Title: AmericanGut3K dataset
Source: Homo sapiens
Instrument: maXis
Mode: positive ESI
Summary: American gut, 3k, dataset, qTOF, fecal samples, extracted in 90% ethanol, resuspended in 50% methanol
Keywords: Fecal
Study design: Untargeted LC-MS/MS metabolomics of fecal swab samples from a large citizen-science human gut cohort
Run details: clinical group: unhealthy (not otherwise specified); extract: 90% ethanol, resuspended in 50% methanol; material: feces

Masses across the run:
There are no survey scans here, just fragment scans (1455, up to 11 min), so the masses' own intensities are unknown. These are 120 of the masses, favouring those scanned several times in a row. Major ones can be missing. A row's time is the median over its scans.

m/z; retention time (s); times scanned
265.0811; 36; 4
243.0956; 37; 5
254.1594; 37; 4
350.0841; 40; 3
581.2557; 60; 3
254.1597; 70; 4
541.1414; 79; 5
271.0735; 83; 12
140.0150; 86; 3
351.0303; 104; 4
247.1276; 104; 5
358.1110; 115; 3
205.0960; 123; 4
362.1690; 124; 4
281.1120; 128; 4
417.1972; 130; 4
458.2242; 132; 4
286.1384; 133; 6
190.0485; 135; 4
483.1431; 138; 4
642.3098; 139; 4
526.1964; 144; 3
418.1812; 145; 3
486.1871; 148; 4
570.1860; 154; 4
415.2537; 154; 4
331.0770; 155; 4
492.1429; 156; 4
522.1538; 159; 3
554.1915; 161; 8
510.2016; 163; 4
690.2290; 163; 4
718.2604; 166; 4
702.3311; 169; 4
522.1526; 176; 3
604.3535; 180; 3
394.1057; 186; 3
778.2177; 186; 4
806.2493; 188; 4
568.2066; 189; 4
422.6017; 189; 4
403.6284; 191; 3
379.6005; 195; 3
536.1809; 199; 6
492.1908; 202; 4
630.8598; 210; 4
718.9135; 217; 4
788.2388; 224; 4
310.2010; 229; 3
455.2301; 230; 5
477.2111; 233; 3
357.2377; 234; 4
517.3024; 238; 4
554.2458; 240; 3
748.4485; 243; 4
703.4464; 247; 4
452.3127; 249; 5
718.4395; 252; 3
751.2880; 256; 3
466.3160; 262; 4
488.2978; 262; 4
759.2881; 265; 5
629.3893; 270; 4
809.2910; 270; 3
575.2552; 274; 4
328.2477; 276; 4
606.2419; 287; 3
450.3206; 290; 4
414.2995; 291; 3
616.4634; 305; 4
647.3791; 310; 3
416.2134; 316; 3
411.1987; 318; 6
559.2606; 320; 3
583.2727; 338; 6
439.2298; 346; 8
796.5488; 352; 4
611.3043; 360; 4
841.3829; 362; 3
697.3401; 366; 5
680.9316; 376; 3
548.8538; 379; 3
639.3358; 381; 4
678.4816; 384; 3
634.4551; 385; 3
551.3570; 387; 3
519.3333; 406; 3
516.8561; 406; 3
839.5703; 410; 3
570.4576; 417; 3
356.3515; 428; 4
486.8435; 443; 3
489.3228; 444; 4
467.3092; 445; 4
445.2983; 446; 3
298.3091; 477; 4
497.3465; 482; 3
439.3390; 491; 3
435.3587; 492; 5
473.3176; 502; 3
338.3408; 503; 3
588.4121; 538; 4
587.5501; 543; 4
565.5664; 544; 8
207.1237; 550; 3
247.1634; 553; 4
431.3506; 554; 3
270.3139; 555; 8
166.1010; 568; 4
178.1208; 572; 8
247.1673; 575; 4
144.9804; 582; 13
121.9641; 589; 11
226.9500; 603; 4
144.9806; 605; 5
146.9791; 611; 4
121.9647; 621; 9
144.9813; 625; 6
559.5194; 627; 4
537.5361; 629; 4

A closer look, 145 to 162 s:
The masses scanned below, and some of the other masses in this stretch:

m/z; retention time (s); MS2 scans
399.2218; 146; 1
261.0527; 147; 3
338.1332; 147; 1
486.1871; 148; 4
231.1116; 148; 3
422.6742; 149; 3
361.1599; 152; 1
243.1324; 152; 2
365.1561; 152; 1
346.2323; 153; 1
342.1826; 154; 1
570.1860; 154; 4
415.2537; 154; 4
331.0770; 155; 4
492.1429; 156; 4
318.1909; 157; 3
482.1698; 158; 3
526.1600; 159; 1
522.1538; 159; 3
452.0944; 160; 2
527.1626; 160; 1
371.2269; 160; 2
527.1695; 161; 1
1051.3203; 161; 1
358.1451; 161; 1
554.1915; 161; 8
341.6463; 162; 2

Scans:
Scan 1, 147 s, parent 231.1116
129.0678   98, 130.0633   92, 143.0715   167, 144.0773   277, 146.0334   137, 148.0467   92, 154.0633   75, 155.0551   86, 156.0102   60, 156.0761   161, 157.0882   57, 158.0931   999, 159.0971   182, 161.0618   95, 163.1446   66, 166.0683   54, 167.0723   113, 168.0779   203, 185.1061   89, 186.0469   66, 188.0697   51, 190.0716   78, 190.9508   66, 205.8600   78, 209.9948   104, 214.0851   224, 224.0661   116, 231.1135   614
Best ion formula, uncertain: C13H15N2O2+. Some main peaks are unassigned, so the spectrum may be mixed.

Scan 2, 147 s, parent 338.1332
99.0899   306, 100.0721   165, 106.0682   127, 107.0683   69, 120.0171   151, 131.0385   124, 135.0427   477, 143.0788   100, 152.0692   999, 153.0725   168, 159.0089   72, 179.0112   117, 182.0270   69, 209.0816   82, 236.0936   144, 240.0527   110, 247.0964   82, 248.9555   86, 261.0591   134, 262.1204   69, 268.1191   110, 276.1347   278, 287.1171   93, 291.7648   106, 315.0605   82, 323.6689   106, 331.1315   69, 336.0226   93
Best ion formula, uncertain: C15H20N3O6+. A better scan would help confirm this.

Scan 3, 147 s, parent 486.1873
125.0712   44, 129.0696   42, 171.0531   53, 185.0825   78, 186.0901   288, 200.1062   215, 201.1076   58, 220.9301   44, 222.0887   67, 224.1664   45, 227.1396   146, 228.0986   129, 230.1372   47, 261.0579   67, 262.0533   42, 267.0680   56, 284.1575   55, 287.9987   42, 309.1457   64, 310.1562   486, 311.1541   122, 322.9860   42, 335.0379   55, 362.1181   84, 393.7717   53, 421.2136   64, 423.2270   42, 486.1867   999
Best ion formula, uncertain: C24H28N3O8+. Confidence 0.58.
Peaks: 486.1867 C24H28N3O8+ precursor; 335.0379 C13H9N3O8+•; 311.1541 C22H19N2+; 309.1457 C15H21N2O5+; 230.1372 C11H20NO4+; 227.1396 C11H19N2O3+; 222.0887 C12H14O4+•; 200.1062 C13H14NO+; 186.0901 C12H12NO+; 185.0825 C12H11NO+•; 171.0531 C7H9NO4+•; 129.0696 C10H9+; 125.0712 C6H9N2O+
Candidates for C24H27N3O8 [M+H]+, with the chance of each: Cc1nccn1CC1CCc2c(c3cccc(OC4OC(C(=O)O)C(O)C(O)C4O)c3n2C)C1=O, p=33%; Cc1nccn1CC1CCc2c(c3ccc(OC4OC(C(=O)O)C(O)C(O)C4O)cc3n2C)C1=O (in silico), p=3%; other, p=64%

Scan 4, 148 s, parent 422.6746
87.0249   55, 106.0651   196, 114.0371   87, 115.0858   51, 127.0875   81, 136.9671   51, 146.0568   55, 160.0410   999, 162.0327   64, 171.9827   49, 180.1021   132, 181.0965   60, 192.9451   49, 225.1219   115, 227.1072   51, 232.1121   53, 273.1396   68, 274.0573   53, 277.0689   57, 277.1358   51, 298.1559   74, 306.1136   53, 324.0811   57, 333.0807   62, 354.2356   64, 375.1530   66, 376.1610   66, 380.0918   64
Fragments with one fitting formula: 115.0858 C5H11N2O+, 106.0651 C7H8N+.

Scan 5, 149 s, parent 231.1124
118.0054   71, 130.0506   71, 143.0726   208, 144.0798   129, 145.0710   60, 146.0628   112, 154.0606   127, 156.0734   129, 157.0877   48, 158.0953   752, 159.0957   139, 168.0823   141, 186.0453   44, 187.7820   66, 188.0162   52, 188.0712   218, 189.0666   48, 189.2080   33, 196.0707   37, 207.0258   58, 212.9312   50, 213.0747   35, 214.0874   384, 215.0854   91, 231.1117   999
[M+H]+ of C13H14N2O2; best candidate, uncertain: Tetrahydroharman-3-carboxylic acid, CC1NC(C(=O)O)Cc2c1[nH]c1ccccc21. A better scan would help confirm this. Confidence 0.70.
Peaks: 231.1117 C13H15N2O2+ precursor; 189.0666 C10H9N2O2+ (C3H6 lost); 188.0712 C11H10NO2+ (C2H5N lost); 158.0953 C11H12N+ (C2H3NO2 lost); 144.0798 C10H10N+ (C3H5NO2 lost); 143.0726 C10H9N+•
Candidates for C13H14N2O2 [M+H]+, with the chance of each: Tetrahydroharman-3-carboxylic acid, CC1NC(C(=O)O)Cc2c1[nH]c1ccccc21, p=70%; other, p=30%

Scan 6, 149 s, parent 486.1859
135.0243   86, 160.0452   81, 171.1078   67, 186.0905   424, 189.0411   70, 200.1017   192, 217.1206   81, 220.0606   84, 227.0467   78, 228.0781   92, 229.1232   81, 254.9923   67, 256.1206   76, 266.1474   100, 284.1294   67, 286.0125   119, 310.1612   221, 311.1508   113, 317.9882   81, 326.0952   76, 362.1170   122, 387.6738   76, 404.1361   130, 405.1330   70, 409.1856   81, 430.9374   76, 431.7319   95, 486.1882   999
Best ion formula, uncertain: C24H28N3O8+. A better scan would help confirm this.

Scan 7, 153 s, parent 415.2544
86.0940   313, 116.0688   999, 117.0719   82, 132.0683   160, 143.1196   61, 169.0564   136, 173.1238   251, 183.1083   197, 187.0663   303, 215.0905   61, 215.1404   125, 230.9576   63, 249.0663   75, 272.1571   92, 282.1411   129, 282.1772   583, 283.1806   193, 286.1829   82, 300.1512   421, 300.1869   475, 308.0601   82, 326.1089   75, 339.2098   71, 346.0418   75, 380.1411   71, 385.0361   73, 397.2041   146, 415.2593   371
Best ion formula, uncertain: C18H39O10+. A better scan would help confirm this. Some main peaks are unassigned, so the spectrum may be mixed.

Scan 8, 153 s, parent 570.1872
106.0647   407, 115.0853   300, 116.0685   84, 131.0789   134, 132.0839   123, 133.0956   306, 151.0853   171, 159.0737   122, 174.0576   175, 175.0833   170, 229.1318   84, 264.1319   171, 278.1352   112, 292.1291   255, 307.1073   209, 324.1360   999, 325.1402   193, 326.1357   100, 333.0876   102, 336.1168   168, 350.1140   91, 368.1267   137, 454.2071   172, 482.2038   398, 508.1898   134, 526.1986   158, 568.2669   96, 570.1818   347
Best ion formula, uncertain: C23H32N5O10S+. Confidence 0.63.
Peaks: 570.1818 C23H32N5O10S+ precursor; 526.1986 C22H32N5O8S+ (CO2 lost); 508.1898 C23H30N3O10+ (H2N2S lost); 368.1267 C16H22N3O5S+; 324.1360 C15H22N3O3S+; 292.1291 C14H18N3O4+; 278.1352 C10H20N3O6+; 174.0576 C7H12NO2S+; 132.0839 C6H14NS+; 106.0647 C7H8N+

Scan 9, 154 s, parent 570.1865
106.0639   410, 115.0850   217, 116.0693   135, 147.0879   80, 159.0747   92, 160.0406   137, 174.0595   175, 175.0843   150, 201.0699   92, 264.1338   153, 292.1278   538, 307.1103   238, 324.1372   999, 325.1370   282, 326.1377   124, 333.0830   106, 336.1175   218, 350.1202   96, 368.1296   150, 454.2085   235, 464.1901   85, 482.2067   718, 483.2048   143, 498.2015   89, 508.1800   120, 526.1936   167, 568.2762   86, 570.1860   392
Best ion formula, uncertain: C23H32N5O10S+. Confidence 0.63.
Peaks: 570.1860 C23H32N5O10S+ precursor; 526.1936 C22H32N5O8S+ (CO2 lost); 498.2015 C21H32N5O7S+ (C2O3 lost); 483.2048 C21H31N4O9+ (C2HNOS lost); 482.2067 C21H32N5O6S+ (C2O4 lost); 324.1372 C15H22N3O3S+; 292.1278 C14H18N3O4+; 264.1338 C13H18N3O3+; 147.0879 C4H11N4O2+; 106.0639 C7H8N+

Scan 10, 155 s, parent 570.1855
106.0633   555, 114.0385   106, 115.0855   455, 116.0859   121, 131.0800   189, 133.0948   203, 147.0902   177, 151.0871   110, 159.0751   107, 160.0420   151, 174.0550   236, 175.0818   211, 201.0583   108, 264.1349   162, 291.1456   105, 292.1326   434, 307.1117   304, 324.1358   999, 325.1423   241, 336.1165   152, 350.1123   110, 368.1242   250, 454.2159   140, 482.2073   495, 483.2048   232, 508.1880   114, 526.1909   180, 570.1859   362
Best ion formula, uncertain: C23H32N5O10S+. Confidence 0.63.
Peaks: 570.1859 C23H32N5O10S+ precursor; 508.1880 C22H30N5O7S+ (CH2O3 lost); 483.2048 C21H31N4O9+ (C2HNOS lost); 482.2073 C21H32N5O6S+ (C2O4 lost); 454.2159 C21H32N3O8+; 324.1358 C15H22N3O3S+; 291.1456 C14H19N4O3+; 201.0583 C9H13O3S+; 175.0818 C5H11N4O3+; 174.0550 C10H8NO2+; 160.0420 C6H10NO2S+; 151.0871 C8H11N2O+; 115.0855 C5H11N2O+

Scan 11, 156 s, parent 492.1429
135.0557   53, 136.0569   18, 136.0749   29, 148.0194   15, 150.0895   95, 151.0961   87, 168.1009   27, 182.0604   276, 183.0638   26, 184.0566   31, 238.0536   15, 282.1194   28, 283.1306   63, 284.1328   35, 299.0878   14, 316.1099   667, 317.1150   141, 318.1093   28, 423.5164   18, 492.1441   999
Best ion formula, uncertain: C22H26N3O8S+. Confidence 0.70.
Peaks: 492.1441 C22H26N3O8S+ precursor; 316.1099 C16H18N3O2S+; 282.1194 C10H20NO8+; 184.0566 C3H10N3O6+; 168.1009 C9H14NO2+; 151.0961 C6H15O4+; 136.0749 C8H10NO+; 135.0557 C7H7N2O+
Candidates for C22H25N3O8S [M+H]+, with the chance of each: COc1c(C)cnc(CSc2nc3ccc(OC4OC(C(=O)O)C(O)C(O)C4O)cc3[nH]2)c1C (in silico), p=17%; other, p=83%

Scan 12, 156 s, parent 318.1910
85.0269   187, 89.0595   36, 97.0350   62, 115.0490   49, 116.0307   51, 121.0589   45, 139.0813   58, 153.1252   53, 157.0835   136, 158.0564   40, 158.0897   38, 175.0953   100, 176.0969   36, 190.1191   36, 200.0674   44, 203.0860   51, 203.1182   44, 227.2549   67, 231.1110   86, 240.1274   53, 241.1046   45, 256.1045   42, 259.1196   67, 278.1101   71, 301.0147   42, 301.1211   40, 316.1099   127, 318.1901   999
Best ion formula, uncertain: C15H28NO6+. A better scan would help confirm this.

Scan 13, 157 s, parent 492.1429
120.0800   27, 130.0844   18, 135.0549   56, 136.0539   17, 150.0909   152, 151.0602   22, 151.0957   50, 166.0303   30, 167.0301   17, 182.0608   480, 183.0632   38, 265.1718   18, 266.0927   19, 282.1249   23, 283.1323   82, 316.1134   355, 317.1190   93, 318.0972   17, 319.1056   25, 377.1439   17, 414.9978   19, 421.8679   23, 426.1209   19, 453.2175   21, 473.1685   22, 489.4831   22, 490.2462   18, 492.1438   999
Best ion formula, uncertain: C22H26N3O8S+. Confidence 0.70.
Peaks: 492.1438 C22H26N3O8S+ precursor; 319.1056 C19H15N2O3+; 151.0602 C5H11O5+; 150.0909 C9H12NO+; 135.0549 C7H7N2O+; 120.0800 C8H10N+
Candidates for C22H25N3O8S [M+H]+, with the chance of each: COc1c(C)cnc(CSc2nc3ccc(OC4OC(C(=O)O)C(O)C(O)C4O)cc3[nH]2)c1C (in silico), p=17%; other, p=83%

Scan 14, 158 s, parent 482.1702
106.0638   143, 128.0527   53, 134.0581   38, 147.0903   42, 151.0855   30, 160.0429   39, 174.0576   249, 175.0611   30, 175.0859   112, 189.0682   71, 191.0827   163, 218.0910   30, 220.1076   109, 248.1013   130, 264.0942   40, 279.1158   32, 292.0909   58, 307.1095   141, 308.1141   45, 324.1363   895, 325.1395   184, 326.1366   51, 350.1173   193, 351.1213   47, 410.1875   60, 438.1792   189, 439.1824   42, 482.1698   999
Ion C20H28N5O7S+, likely [M+H]+ of C20H27N5O7S; structure open. Confidence 0.79.
Peaks: 482.1698 C20H28N5O7S+ precursor; 438.1792 C19H28N5O5S+ (CO2 lost); 350.1173 C16H20N3O4S+; 324.1363 C15H22N3O3S+; 307.1095 C15H19N2O3S+; 264.0942 C7H14N5O6+; 248.1013 C12H14N3O3+; 220.1076 C11H14N3O2+; 189.0682 C7H13N2O2S+; 175.0859 C10H11N2O+; 174.0576 C7H12NO2S+; 160.0429 C6H10NO2S+; 128.0527 C6H10NS+

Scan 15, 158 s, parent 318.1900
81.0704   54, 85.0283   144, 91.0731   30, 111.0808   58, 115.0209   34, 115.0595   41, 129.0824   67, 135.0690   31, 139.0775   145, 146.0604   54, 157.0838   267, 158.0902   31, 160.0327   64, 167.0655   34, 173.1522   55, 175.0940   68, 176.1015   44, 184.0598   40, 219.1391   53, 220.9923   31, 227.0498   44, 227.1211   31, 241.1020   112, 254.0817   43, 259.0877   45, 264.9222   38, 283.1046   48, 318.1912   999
Ion C15H28NO6+, likely [M+H]+ of C15H27NO6; structure open.

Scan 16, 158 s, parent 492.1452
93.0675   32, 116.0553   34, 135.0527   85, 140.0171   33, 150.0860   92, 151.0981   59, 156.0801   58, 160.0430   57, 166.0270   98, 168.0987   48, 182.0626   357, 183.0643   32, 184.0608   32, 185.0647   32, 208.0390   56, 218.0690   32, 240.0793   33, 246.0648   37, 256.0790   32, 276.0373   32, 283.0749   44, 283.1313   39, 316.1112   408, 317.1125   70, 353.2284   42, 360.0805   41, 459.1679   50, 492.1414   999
Neutral losses: C6H8O6 to 316.1112. Fragments with one fitting formula: 156.0801 C11H10N+.

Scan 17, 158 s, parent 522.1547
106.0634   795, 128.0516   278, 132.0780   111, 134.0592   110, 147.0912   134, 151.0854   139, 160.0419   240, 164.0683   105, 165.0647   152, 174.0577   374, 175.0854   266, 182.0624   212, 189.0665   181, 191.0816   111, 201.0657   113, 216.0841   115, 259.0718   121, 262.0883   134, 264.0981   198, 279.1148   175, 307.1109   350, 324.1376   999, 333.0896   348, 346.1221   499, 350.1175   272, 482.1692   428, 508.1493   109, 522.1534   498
Best ion formula, uncertain: C23H28N3O9S+. A better scan would help confirm this. Confidence 0.59.
Peaks: 522.1534 C23H28N3O9S+ precursor; 346.1221 C17H20N3O3S+; 333.0896 C16H17N2O4S+; 307.1109 C15H19N2O3S+; 264.0981 C12H14N3O4+; 259.0718 C13H11N2O4+; 216.0841 C13H14NS+; 201.0657 C11H9N2O2+; 191.0816 C10H11N2O2+; 189.0665 C10H9N2O2+; 182.0624 C9H12NOS+; 175.0854 C10H11N2O+; 174.0577 C7H12NO2S+; 165.0647 C8H9N2O2+; 160.0419 C6H10NO2S+; 151.0854 C8H11N2O+; 147.0912 C9H11N2+; 134.0592 C8H8NO+; 128.0516 C6H10NS+

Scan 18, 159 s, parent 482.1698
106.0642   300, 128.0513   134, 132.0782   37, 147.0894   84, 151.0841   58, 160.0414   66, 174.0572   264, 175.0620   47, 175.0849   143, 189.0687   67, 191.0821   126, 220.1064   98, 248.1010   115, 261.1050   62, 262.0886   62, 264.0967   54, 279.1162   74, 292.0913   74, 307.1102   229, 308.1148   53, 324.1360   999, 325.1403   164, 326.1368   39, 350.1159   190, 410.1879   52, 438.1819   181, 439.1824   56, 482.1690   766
Ion C20H28N5O7S+, likely [M+H]+ of C20H27N5O7S; structure open. Confidence 0.79.
Peaks: 482.1690 C20H28N5O7S+ precursor; 438.1819 C19H28N5O5S+ (CO2 lost); 350.1159 C16H20N3O4S+; 324.1360 C15H22N3O3S+; 307.1102 C15H19N2O3S+; 279.1162 C14H19N2O2S+; 264.0967 C12H14N3O4+; 262.0886 C14H16NO2S+; 261.1050 C14H17N2OS+; 248.1010 C12H14N3O3+; 220.1064 C11H14N3O2+; 191.0821 C10H11N2O2+; 175.0849 C8H9N5+•; 174.0572 C7H12NO2S+; 106.0642 C7H8N+

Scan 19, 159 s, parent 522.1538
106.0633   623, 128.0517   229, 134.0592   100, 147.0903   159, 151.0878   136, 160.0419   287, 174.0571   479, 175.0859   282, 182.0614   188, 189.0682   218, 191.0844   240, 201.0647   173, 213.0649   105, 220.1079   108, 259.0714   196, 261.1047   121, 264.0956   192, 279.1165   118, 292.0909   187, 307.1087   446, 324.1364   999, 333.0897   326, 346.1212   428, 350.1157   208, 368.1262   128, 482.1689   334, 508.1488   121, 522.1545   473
Best ion formula, uncertain: C23H28N3O9S+. A better scan would help confirm this. Confidence 0.72.
Peaks: 522.1545 C23H28N3O9S+ precursor; 368.1262 C16H22N3O5S+; 350.1157 C16H20N3O4S+; 346.1212 C17H20N3O3S+; 333.0897 C16H17N2O4S+; 324.1364 C15H22N3O3S+; 261.1047 C14H17N2OS+; 259.0714 C13H11N2O4+; 220.1079 C11H14N3O2+; 213.0649 C12H9N2O2+; 201.0647 C11H9N2O2+; 189.0682 C7H13N2O2S+; 175.0859 C10H11N2O+; 174.0571 C7H12NO2S+; 160.0419 C6H10NO2S+; 134.0592 C8H8NO+; 128.0517 C6H10NS+

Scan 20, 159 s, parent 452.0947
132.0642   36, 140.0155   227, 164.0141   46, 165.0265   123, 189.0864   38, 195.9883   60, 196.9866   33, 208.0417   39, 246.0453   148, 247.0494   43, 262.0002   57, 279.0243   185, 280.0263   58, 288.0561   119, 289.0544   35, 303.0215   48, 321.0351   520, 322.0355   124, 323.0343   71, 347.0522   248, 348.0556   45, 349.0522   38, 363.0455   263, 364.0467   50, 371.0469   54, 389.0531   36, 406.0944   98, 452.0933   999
Tentative formulas, best first: C19H22N3O6S2+ 0.22.

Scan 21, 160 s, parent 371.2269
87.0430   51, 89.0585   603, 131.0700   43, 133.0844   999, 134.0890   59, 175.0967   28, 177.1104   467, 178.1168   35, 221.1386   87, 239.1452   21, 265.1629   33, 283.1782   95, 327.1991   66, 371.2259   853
The ion is C16H35O9+. A better scan would help confirm this. Some main peaks are unassigned, so the spectrum may be mixed.

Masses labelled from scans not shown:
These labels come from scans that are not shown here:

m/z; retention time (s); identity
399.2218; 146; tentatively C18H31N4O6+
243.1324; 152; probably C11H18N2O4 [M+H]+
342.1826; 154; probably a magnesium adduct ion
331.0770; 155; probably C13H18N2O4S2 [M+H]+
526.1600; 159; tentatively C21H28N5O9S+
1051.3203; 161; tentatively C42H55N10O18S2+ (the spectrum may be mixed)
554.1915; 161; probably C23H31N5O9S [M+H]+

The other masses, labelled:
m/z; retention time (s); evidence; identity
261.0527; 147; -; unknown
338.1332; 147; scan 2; tentatively C15H20N3O6+
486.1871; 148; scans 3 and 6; tentatively C24H28N3O8+
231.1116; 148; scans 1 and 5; tentatively Tetrahydroharman-3-carboxylic acid, C13H14N2O2 [M+H]+
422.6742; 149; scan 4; unknown
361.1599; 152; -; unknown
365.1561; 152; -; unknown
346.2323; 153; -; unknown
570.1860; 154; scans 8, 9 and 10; tentatively C23H32N5O10S+
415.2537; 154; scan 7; tentatively C18H39O10+ (the spectrum may be mixed)
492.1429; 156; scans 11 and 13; tentatively C22H26N3O8S+
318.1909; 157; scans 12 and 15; probably C15H27NO6 [M+H]+
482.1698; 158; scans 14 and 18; probably C20H27N5O7S [M+H]+
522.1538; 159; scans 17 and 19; tentatively C23H28N3O9S+
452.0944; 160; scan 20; unknown
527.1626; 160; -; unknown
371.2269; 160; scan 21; probably C16H35O9+ (the spectrum may be mixed)
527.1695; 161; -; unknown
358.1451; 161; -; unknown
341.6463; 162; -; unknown